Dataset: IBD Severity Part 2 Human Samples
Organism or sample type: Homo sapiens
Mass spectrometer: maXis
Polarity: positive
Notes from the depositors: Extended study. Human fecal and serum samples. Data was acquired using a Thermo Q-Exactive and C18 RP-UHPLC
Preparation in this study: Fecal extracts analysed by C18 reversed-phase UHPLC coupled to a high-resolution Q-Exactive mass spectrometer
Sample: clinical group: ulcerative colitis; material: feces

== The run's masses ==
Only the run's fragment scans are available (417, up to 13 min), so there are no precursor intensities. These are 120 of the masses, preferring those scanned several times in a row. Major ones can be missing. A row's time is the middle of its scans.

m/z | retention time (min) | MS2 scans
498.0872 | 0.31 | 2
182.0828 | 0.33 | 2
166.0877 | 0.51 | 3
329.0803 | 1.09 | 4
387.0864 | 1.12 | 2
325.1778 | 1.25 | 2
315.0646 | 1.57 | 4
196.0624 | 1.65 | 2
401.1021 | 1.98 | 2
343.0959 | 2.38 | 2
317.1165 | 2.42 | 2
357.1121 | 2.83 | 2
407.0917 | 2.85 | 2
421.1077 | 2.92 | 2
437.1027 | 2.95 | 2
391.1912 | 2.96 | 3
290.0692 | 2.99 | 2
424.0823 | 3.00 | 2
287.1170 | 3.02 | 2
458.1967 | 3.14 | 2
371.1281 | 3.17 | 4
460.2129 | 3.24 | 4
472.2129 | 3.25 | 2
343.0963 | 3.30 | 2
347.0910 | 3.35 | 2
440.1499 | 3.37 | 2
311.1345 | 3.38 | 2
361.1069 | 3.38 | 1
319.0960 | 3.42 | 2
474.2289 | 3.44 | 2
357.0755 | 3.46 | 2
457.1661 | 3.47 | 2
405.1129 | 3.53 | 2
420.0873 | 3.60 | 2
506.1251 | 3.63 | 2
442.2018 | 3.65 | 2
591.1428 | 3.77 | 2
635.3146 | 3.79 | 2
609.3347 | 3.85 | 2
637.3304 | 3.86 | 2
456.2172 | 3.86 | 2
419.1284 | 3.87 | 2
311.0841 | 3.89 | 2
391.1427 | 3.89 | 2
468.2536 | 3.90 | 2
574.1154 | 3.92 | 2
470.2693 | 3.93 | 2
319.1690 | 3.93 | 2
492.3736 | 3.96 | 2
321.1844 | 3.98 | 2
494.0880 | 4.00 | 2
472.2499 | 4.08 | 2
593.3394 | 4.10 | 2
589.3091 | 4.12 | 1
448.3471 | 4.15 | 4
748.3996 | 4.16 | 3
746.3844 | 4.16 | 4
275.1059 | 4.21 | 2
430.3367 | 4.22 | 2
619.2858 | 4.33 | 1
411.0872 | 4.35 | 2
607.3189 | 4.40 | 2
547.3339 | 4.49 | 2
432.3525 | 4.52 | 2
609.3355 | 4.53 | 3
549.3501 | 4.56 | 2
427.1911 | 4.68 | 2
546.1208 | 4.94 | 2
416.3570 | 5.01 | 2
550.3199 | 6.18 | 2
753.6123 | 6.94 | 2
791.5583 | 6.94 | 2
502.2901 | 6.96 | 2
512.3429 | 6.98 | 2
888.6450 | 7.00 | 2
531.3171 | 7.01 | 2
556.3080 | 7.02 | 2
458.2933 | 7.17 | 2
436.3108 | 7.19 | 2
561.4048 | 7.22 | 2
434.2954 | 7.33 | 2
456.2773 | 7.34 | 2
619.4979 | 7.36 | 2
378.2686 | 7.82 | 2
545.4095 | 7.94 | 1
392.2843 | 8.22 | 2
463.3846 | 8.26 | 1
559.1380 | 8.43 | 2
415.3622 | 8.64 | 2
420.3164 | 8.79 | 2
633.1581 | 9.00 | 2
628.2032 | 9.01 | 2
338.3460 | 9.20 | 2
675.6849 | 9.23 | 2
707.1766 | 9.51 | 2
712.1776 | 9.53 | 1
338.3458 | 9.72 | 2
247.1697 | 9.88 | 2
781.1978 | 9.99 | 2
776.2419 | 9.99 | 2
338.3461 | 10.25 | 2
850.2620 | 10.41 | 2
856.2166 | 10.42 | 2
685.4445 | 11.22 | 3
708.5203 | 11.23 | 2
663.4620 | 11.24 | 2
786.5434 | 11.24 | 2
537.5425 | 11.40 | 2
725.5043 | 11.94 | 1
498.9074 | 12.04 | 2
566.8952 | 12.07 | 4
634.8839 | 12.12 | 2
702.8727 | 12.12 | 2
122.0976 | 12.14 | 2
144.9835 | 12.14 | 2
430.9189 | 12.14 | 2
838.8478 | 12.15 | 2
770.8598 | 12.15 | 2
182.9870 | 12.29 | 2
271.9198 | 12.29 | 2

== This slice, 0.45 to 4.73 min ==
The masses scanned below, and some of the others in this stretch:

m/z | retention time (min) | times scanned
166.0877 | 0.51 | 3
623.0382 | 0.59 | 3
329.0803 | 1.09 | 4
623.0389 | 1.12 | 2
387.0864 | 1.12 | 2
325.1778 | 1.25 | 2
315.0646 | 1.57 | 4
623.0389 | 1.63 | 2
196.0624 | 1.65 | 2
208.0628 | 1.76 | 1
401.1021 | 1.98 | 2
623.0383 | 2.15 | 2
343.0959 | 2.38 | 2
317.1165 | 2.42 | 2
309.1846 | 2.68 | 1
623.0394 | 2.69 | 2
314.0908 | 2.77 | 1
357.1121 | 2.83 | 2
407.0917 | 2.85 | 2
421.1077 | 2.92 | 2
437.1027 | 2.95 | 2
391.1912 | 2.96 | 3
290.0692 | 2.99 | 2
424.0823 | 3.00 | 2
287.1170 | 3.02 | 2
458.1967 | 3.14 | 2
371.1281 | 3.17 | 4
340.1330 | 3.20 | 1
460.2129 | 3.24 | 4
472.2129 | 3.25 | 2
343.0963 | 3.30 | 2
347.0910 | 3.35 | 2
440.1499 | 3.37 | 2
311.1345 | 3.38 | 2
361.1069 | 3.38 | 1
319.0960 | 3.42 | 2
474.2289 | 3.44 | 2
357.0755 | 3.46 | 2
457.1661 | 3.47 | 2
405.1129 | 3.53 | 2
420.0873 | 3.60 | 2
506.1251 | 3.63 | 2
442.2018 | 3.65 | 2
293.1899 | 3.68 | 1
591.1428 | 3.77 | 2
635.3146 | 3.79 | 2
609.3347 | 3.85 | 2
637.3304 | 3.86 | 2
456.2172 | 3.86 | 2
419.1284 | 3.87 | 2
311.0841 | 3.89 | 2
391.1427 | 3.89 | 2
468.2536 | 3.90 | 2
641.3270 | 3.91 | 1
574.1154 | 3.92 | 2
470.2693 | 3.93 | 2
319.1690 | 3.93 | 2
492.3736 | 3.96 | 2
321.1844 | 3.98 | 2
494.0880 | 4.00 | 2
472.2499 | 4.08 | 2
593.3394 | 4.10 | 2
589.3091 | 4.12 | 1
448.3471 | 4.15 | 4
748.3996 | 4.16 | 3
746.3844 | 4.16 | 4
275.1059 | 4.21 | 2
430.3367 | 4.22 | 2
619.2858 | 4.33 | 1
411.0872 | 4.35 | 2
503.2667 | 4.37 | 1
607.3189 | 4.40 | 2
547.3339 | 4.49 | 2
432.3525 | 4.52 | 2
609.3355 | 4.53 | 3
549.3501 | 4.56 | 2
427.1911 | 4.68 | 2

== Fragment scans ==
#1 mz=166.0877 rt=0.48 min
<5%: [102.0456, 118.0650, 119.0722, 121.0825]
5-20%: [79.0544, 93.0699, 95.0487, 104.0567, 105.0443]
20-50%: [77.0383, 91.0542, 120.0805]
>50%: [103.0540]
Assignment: [M+H]+ of C9H11NO2; best candidate, uncertain: Phenylalanine, NC(Cc1ccccc1)C(=O)O. (p = 0.67).
Chance of each structure for C9H11NO2 [M+H]+:
Phenylalanine, NC(Cc1ccccc1)C(=O)O 0.67
other 0.33
Fragment ions:
120.0805 C8H10N+ (CH2O2 lost)
118.0650 C8H8N+ (CH4O2 lost)
103.0540 C8H7+ (CH5NO2 lost)
95.0487 C6H7O+ (C3H5NO lost)
93.0699 C7H9+ (C2H3NO2 lost)
91.0542 C7H7+ (C2H5NO2 lost)
79.0544 C6H7+ (C3H5NO2 lost)
77.0383 C6H5+ (C3H7NO2 lost)

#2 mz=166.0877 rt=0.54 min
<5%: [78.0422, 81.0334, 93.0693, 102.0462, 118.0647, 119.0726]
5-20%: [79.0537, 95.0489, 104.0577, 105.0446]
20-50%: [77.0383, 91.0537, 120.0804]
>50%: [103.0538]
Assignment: [M+H]+ of C9H11NO2; best candidate, uncertain: Phenylalanine, NC(Cc1ccccc1)C(=O)O. (p = 0.67).
Chance of each structure for C9H11NO2 [M+H]+:
Phenylalanine, NC(Cc1ccccc1)C(=O)O 0.67
other 0.33
Fragment ions:
120.0804 C8H10N+ (CH2O2 lost)
103.0538 C8H7+ (CH5NO2 lost)
95.0489 C6H7O+ (C3H5NO lost)
93.0693 C7H9+ (C2H3NO2 lost)
91.0537 C7H7+ (C2H5NO2 lost)
79.0537 C6H7+ (C3H5NO2 lost)
77.0383 C6H5+ (C3H7NO2 lost)

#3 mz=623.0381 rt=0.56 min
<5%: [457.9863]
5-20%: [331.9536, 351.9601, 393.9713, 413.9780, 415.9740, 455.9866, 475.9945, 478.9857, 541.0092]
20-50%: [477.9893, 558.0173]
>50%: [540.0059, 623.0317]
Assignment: Likely inorganic or metal-containing ion. This scan alone may not settle the call. (p = 0.77)

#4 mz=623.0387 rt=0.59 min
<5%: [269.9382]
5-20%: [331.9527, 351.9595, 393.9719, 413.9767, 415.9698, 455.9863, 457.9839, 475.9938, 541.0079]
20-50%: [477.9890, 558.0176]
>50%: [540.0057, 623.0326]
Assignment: Likely inorganic or metal-containing ion. This scan alone may not settle the call. (p = 0.75)

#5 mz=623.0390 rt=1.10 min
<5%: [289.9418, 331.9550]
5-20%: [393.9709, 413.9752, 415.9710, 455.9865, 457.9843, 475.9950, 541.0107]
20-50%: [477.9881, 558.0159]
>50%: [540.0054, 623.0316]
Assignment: Likely inorganic or metal-containing ion. This scan alone may not settle the call. (p = 0.75)

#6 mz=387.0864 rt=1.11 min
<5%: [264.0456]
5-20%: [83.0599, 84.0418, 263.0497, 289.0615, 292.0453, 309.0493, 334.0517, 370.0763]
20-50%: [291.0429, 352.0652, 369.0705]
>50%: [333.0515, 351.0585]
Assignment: C18H15N2O8+; most likely C18H14N2O8 as [M+H]+. No structure assigned. This scan alone may not settle the call. (p = 0.76).
Fragment ions:
369.0705 C18H13N2O7+ (H2O lost)
351.0585 C18H11N2O6+ (2 H2O lost)
334.0517 C15H12NO8+ (C3H3N lost)
309.0493 C16H9N2O5+ (C2H6O3 lost)
289.0615 C17H9N2O3+
83.0599 C4H7N2+

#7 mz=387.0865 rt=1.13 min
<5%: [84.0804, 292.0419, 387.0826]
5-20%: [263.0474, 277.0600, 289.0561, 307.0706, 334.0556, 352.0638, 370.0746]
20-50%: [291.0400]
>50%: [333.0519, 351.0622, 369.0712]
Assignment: C18H15N2O8+; most likely C18H14N2O8 as [M+H]+. No structure assigned. (p = 0.81).
Fragment ions:
387.0826 C18H15N2O8+ (precursor)
369.0712 C18H13N2O7+ (H2O lost)
351.0622 C18H11N2O6+ (2 H2O lost)
307.0706 C17H11N2O4+ (CH4O4 lost)
277.0600 C16H9N2O3+

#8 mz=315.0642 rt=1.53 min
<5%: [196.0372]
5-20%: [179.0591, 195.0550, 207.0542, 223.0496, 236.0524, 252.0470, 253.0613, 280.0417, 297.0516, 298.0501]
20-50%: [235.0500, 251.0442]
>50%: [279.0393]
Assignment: C15H11N2O6+; most likely C15H10N2O6 as [M+H]+. No structure assigned. This scan alone may not settle the call. (p = 0.91).
Fragment ions:
297.0516 C15H9N2O5+ (H2O lost)
253.0613 C14H9N2O3+ (CH2O3 lost)
223.0496 C13H7N2O2+ (C2H4O4 lost)
207.0542 C13H7N2O+
195.0550 C12H7N2O+
179.0591 C12H7N2+

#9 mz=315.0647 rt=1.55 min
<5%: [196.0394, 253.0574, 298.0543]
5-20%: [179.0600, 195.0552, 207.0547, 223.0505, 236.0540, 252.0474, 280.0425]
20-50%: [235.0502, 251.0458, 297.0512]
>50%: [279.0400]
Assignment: C15H11N2O6+; most likely C15H10N2O6 as [M+H]+. No structure assigned. (p = 0.99).
Fragment ions:
297.0512 C15H9N2O5+ (H2O lost)
253.0574 C14H9N2O3+ (CH2O3 lost)
223.0505 C13H7N2O2+ (C2H4O4 lost)
207.0547 C13H7N2O+
195.0552 C12H7N2O+
179.0600 C12H7N2+

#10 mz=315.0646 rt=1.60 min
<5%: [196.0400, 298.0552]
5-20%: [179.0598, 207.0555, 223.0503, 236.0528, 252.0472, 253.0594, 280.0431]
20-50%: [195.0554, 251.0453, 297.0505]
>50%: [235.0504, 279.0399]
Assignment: C15H11N2O6+; most likely C15H10N2O6 as [M+H]+. No structure assigned. (p = 0.98).
Fragment ions:
297.0505 C15H9N2O5+ (H2O lost)
253.0594 C14H9N2O3+ (CH2O3 lost)
223.0503 C13H7N2O2+ (C2H4O4 lost)
207.0555 C13H7N2O+
195.0554 C12H7N2O+
179.0598 C12H7N2+

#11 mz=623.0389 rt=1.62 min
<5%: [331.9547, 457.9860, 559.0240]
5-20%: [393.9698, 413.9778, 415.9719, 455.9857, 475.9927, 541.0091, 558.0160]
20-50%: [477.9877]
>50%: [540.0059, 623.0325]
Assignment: Likely inorganic or metal-containing ion. This scan alone may not settle the call. (p = 0.76)

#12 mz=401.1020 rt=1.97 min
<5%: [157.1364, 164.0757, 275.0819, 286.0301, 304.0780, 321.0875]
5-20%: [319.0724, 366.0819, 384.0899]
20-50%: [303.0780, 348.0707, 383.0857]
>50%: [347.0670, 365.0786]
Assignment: C19H17N2O8+; most likely C19H16N2O8 as [M+H]+. No structure assigned. (p = 0.90).
Fragment ions:
383.0857 C19H15N2O7+ (H2O lost)
365.0786 C19H13N2O6+ (2 H2O lost)
347.0670 C19H11N2O5+ (3 H2O lost)
321.0875 C18H13N2O4+ (CH4O4 lost)
319.0724 C18H11N2O4+

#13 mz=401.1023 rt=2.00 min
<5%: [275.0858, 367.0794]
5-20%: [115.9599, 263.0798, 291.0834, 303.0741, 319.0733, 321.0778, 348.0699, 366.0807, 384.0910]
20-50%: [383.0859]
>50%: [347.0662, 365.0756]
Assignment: C19H17N2O8+; most likely C19H16N2O8 as [M+H]+. No structure assigned. (p = 0.90).
Fragment ions:
383.0859 C19H15N2O7+ (H2O lost)
365.0756 C19H13N2O6+ (2 H2O lost)
347.0662 C19H11N2O5+ (3 H2O lost)
319.0733 C18H11N2O4+
303.0741 C18H11N2O3+
263.0798 C16H11N2O2+

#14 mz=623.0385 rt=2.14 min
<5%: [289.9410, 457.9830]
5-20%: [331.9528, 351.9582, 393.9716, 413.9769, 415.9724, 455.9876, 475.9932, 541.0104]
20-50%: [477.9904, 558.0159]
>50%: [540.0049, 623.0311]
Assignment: Likely inorganic or metal-containing ion. This scan alone may not settle the call. (p = 0.78)

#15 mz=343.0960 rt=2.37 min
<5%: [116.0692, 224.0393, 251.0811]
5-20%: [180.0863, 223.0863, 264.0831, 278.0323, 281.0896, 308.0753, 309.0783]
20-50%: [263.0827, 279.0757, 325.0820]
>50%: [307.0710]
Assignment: C17H15N2O6+; most likely C17H14N2O6 as [M+H]+. No structure assigned. (p = 0.83).
Fragment ions:
325.0820 C17H13N2O5+ (H2O lost)
307.0710 C17H11N2O4+ (2 H2O lost)
281.0896 C16H13N2O3+ (CH2O3 lost)
279.0757 C16H11N2O3+ (CH2O2 + H2O lost)
263.0827 C16H11N2O2+ (CH4O4 lost)
251.0811 C15H11N2O2+ (C2H4O4 lost)
223.0863 C14H11N2O+

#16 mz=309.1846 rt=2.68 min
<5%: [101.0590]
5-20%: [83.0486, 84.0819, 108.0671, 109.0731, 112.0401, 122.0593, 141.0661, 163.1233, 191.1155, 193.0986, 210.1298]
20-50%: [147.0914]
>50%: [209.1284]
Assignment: Best ion formula, uncertain: C16H25N2O4+. (p = 0.64).
Fragment ions:
209.1284 C11H17N2O2+
193.0986 C15H13+
191.1155 C11H15N2O+
163.1233 C10H15N2+
147.0914 C9H11N2+
141.0661 C6H9N2O2+
122.0593 C7H8NO+
112.0401 C5H6NO2+
101.0590 C5H9O2+
84.0819 C5H10N+
83.0486 C5H7O+

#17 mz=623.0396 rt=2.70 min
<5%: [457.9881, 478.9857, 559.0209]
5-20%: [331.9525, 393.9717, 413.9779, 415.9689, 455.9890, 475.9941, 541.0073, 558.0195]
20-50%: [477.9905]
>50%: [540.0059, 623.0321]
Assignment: Likely inorganic or metal-containing ion. This scan alone may not settle the call. (p = 0.73)

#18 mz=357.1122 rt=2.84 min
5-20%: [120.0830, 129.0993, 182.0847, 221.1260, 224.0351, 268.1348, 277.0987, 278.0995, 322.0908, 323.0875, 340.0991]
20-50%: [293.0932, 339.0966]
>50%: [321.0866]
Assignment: C18H17N2O6+; most likely C18H16N2O6 as [M+H]+. No structure assigned. This scan alone may not settle the call. (p = 0.92).
Chance of each structure for C18H16N2O6 [M+H]+:
minocromil, CCCc1c2nc(C(=O)O)cc(NC)c2cc2c(=O)cc(C(=O)O)oc12 0.06
CC1(C)C=Cc2cc(-c3c(C(=O)O)c(N)[nH]c(=O)c3C(=O)O)ccc2O1 0.03
CCCCc1cc2c(=O)cc(C(=O)O)[nH]c2c2c(=O)cc(C(=O)O)[nH]c12 0.03
other 0.88
Fragment ions:
339.0966 C18H15N2O5+ (H2O lost)
321.0866 C18H13N2O4+ (2 H2O lost)
293.0932 C17H13N2O3+ (CH2O2 + H2O lost)
277.0987 C17H13N2O2+ (CH4O4 lost)

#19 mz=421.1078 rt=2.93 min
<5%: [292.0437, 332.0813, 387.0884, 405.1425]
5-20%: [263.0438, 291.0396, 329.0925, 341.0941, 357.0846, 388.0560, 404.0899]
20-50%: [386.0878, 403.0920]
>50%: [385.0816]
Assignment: C22H17N2O7+; most likely C22H16N2O7 as [M+H]+. No structure assigned. (p = 0.96).
Fragment ions:
403.0920 C22H15N2O6+ (H2O lost)
385.0816 C22H13N2O5+ (2 H2O lost)
357.0846 C21H13N2O4+ (CH2O2 + H2O lost)
341.0941 C21H13N2O3+ (CH4O4 lost)
329.0925 C20H13N2O3+ (C2H4O4 lost)

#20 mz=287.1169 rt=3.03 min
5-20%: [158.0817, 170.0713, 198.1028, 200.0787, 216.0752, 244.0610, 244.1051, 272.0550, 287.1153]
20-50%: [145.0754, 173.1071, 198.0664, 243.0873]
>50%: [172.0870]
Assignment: C14H15N4O3+; most likely C14H14N4O3 as [M+H]+. No structure assigned. (p = 0.75).
Chance of each structure for C14H14N4O3 [M+H]+:
10-(2-hydroxyethyl)-7,8-dimethylbenzo[g]pteridine-2,4-dione, Cc1cc2nc3c(=O)[nH]c(=O)nc-3n(CCO)c2cc1C 0.34
other 0.66
Fragment ions:
287.1153 C14H15N4O3+ (precursor)
244.1051 C13H14N3O2+ (HNCO lost)
243.0873 C12H11N4O2+ (C2H4O lost)
216.0752 C11H10N3O2+ (C3H5NO lost)
200.0787 C11H10N3O+ (C3H5NO2 lost)
198.1028 C12H12N3+ (C2H3NO3 lost)
173.1071 C11H13N2+
172.0870 C10H10N3+
170.0713 C10H8N3+
145.0754 C9H9N2+

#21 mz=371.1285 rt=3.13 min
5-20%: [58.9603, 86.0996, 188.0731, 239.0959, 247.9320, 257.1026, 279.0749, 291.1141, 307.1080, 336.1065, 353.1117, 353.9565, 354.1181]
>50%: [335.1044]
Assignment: Best ion formula, uncertain: C19H19N2O6+. This scan alone may not settle the call. (p = 0.90).
Fragment ions:
353.1117 C19H17N2O5+ (H2O lost)
335.1044 C19H15N2O4+ (2 H2O lost)
307.1080 C18H15N2O3+ (CH2O2 + H2O lost)
291.1141 C18H15N2O2+ (CH4O4 lost)
279.0749 C16H11N2O3+ (C3H8O3 lost)

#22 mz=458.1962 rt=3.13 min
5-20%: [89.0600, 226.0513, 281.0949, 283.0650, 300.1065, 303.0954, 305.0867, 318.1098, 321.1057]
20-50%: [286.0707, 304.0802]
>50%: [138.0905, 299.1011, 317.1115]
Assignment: Best ion formula, uncertain: C23H28N3O7+. (p = 0.82).
Fragment ions:
321.1057 C15H17N2O6+
317.1115 C16H17N2O5+
304.0802 C15H14NO6+
303.0954 C15H15N2O5+
299.1011 C16H15N2O4+
286.0707 C15H12NO5+
281.0949 C21H13O+
138.0905 C8H12NO+
89.0600 C4H9O2+

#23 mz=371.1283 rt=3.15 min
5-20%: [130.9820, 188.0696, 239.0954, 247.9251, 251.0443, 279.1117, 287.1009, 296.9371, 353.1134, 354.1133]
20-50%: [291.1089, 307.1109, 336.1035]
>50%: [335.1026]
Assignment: Composition C19H19N2O6+; not identified further. This scan alone may not settle the call. (p = 0.92).
Fragment ions:
353.1134 C19H17N2O5+ (H2O lost)
335.1026 C19H15N2O4+ (2 H2O lost)
287.1009 C15H15N2O4+ (C4H4O2 lost)
279.1117 C17H15N2O2+ (C2H4O4 lost)
188.0696 C11H10NO2+

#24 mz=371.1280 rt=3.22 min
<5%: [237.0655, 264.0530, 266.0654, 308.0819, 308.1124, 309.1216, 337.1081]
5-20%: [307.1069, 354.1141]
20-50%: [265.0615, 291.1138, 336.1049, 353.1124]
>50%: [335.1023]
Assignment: Composition C19H19N2O6+; not identified further. (p = 0.95).
Fragment ions:
353.1124 C19H17N2O5+ (H2O lost)
335.1023 C19H15N2O4+ (2 H2O lost)
307.1069 C18H15N2O3+ (CH2O2 + H2O lost)
291.1138 C18H15N2O2+ (CH4O4 lost)
265.0615 C15H9N2O3+

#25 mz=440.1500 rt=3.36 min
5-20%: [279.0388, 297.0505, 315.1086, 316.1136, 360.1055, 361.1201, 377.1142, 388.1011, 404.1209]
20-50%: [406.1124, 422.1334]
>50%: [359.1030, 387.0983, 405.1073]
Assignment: C22H22N3O7+; most likely C22H21N3O7 as [M+H]+. No structure assigned. (p = 0.77).
Fragment ions:
422.1334 C22H20N3O6+ (H2O lost)
405.1073 C22H17N2O6+ (H2O + NH3 lost)
404.1209 C22H18N3O5+ (2 H2O lost)
387.0983 C22H15N2O5+ (2 H2O + NH3 lost)
377.1142 C21H17N2O5+ (CH5NO2 lost)
361.1201 C21H17N2O4+ (CH5NO3 lost)
359.1030 C21H15N2O4+

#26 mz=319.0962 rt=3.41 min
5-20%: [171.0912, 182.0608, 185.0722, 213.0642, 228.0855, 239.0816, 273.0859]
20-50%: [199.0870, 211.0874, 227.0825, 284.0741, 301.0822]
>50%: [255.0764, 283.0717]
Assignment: C15H15N2O6+; most likely C15H14N2O6 as [M+H]+. No structure assigned. (p = 0.97).
Fragment ions:
301.0822 C15H13N2O5+ (H2O lost)
283.0717 C15H11N2O4+ (2 H2O lost)
273.0859 C14H13N2O4+ (CH2O2 lost)
255.0764 C14H11N2O3+ (CH2O2 + H2O lost)
239.0816 C14H11N2O2+ (CH4O4 lost)
227.0825 C13H11N2O2+ (C2H4O4 lost)
213.0642 C12H9N2O2+
211.0874 C13H11N2O+
199.0870 C12H11N2O+
182.0608 C12H8NO+
171.0912 C11H11N2+

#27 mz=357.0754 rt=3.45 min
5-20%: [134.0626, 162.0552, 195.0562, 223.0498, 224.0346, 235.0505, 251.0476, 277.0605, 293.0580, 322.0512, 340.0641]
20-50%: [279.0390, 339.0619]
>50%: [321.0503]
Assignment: C17H13N2O7+; most likely C17H12N2O7 as [M+H]+. No structure assigned. (p = 0.95).
Fragment ions:
339.0619 C17H11N2O6+ (H2O lost)
321.0503 C17H9N2O5+ (2 H2O lost)
277.0605 C16H9N2O3+ (CH4O4 lost)
223.0498 C13H7N2O2+
195.0562 C12H7N2O+
162.0552 C9H8NO2+

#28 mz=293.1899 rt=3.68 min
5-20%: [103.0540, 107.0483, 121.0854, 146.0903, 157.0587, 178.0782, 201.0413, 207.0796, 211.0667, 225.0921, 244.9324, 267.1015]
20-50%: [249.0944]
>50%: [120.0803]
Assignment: C16H25N2O3+; most likely C16H24N2O3 as [M+H]+. No structure assigned. This scan alone may not settle the call. (p = 0.88).
Chance of each structure for C16H24N2O3 [M+H]+:
COC(=O)C(CC(C)C)NC(=O)C(N)Cc1ccccc1 0.10
CCC(C)C(NC(=O)C(N)Cc1ccccc1)C(=O)OC (in silico) 0.03
other 0.87
Fragment ions:
157.0587 C6H9N2O3+
120.0803 C8H10N+
107.0483 C7H7O+
103.0540 C8H7+

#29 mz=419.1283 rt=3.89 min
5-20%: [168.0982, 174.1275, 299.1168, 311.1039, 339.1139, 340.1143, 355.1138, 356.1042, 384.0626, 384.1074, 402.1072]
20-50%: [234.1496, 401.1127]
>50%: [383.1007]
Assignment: C23H19N2O6+; most likely C23H18N2O6 as [M+H]+. No structure assigned. This scan alone may not settle the call. (p = 0.80).
Fragment ions:
401.1127 C23H17N2O5+ (H2O lost)
383.1007 C23H15N2O4+ (2 H2O lost)
339.1139 C22H15N2O2+ (CH4O4 lost)
299.1168 C20H15N2O+

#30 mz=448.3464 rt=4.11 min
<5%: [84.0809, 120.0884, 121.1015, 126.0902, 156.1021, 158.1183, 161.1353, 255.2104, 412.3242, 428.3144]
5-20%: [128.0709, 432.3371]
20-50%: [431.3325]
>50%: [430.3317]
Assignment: Composition C27H46NO4+; not identified further. (p = 1.00). Class: Steroids and steroid derivatives.
Fragment ions:
430.3317 C27H44NO3+ (H2O lost)
255.2104 C19H27+
128.0709 C6H10NO2+

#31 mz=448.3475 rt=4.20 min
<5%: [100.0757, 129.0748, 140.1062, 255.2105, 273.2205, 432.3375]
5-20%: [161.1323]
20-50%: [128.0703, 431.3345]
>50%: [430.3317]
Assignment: Composition C27H46NO4+; not identified further. (p = 1.00).
Fragment ions:
430.3317 C27H44NO3+ (H2O lost)
273.2205 C19H29O+
161.1323 C12H17+
128.0703 C6H10NO2+
100.0757 C5H10NO+

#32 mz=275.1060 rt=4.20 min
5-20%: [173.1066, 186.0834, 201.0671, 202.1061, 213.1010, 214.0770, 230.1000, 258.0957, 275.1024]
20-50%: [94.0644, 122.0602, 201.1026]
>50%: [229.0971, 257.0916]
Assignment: C14H15N2O4+; most likely C14H14N2O4 as [M+H]+. No structure assigned. (p = 0.92).
Fragment ions:
275.1024 C14H15N2O4+ (precursor)
257.0916 C14H13N2O3+ (H2O lost)
229.0971 C13H13N2O2+ (CH2O2 lost)
213.1010 C13H13N2O+ (CH2O3 lost)
201.1026 C12H13N2O+ (C2H2O3 lost)
201.0671 C11H9N2O2+ (C3H6O2 lost)
173.1066 C11H13N2+
122.0602 C7H8NO+
94.0644 C6H8N+

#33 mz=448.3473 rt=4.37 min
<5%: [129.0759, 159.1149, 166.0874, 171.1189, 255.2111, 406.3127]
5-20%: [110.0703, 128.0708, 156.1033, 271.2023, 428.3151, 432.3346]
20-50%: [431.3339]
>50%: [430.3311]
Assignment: Composition C27H46NO4+; not identified further. (p = 1.00).
Fragment ions:
430.3311 C27H44NO3+ (H2O lost)
271.2023 C19H27O+
255.2111 C19H27+
159.1149 C12H15+
128.0708 C6H10NO2+

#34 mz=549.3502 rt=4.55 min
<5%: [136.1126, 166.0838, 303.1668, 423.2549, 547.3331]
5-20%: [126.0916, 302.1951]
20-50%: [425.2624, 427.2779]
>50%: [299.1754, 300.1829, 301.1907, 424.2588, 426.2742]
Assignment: C32H45N4O4+; most likely C32H44N4O4 as [M+H]+. No structure assigned. (p = 0.96).
Fragment ions:
126.0916 C7H12NO+

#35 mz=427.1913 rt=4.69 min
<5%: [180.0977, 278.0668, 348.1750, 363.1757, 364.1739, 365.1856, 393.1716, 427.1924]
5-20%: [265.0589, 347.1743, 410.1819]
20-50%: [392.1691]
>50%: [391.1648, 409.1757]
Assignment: C23H27N2O6+; most likely C23H26N2O6 as [M+H]+. No structure assigned. (p = 0.94).
Fragment ions:
409.1757 C23H25N2O5+ (H2O lost)
391.1648 C23H23N2O4+ (2 H2O lost)
347.1743 C22H23N2O2+ (CH4O4 lost)
265.0589 C15H9N2O3+

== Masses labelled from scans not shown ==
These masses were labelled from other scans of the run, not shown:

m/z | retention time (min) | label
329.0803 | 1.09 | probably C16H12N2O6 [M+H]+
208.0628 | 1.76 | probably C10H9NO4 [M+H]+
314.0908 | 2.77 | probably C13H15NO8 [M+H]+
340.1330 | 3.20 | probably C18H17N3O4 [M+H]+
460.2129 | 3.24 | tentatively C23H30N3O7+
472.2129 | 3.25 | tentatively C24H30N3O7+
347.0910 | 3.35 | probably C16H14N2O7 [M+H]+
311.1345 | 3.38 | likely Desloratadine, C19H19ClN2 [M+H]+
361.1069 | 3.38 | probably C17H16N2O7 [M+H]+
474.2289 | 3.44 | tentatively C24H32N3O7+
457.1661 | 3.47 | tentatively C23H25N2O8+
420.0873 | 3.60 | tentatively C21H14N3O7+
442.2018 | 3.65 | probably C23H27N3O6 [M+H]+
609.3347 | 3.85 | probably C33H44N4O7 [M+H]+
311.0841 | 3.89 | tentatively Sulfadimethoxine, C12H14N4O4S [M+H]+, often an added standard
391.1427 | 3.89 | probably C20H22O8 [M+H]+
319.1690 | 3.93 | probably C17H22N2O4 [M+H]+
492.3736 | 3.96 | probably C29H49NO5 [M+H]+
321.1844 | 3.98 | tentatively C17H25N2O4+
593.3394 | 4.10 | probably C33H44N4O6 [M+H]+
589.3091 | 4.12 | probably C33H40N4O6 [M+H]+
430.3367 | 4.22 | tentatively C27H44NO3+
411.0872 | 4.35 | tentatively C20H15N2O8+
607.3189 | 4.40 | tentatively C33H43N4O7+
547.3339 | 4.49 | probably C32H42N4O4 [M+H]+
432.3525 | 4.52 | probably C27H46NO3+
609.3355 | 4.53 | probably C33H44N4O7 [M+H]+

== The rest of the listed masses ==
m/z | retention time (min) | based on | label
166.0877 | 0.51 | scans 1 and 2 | tentatively Phenylalanine, C9H11NO2 [M+H]+
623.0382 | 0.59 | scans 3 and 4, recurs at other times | probably an inorganic or metal-containing ion (perhaps background, or a peak's tail)
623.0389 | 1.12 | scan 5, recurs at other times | probably an inorganic or metal-containing ion (perhaps background, or a peak's tail)
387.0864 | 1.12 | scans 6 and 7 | probably C18H14N2O8 [M+H]+
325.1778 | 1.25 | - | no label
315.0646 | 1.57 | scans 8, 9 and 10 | probably C15H10N2O6 [M+H]+
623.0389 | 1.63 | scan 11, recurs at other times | probably an inorganic or metal-containing ion (perhaps background, or a peak's tail)
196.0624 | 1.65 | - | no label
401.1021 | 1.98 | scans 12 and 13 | probably C19H16N2O8 [M+H]+
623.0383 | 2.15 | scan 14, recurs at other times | probably an inorganic or metal-containing ion (perhaps background, or a peak's tail)
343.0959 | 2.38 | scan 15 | probably C17H14N2O6 [M+H]+
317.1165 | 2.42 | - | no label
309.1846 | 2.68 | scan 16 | tentatively C16H25N2O4+
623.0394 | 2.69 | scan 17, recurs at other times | probably an inorganic or metal-containing ion (perhaps background, or a peak's tail)
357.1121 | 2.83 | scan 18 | probably C18H16N2O6 [M+H]+
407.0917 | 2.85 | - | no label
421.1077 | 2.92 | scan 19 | probably C22H16N2O7 [M+H]+
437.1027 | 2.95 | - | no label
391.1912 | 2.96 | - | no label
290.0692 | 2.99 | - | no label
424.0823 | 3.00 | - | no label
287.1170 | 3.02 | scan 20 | probably C14H14N4O3 [M+H]+
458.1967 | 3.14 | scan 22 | tentatively C23H28N3O7+
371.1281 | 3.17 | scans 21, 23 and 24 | tentatively C19H19N2O6+
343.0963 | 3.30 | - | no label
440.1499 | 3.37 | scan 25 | probably C22H21N3O7 [M+H]+
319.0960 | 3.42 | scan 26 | probably C15H14N2O6 [M+H]+
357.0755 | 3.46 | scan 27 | probably C17H12N2O7 [M+H]+
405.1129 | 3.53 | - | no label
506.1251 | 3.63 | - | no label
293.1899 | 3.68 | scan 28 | probably C16H24N2O3 [M+H]+
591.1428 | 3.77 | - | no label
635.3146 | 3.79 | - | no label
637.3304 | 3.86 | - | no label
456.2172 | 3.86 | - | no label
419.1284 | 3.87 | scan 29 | probably C23H18N2O6 [M+H]+
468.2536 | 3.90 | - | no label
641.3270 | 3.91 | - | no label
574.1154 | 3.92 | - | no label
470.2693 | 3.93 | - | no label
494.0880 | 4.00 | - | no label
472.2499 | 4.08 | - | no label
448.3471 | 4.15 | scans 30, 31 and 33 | C27H46NO4+
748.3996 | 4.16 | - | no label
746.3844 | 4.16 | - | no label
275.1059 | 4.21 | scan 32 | probably C14H14N2O4 [M+H]+
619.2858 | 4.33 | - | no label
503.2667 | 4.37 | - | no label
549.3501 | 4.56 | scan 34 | probably C32H44N4O4 [M+H]+
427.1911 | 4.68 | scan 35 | probably C23H26N2O6 [M+H]+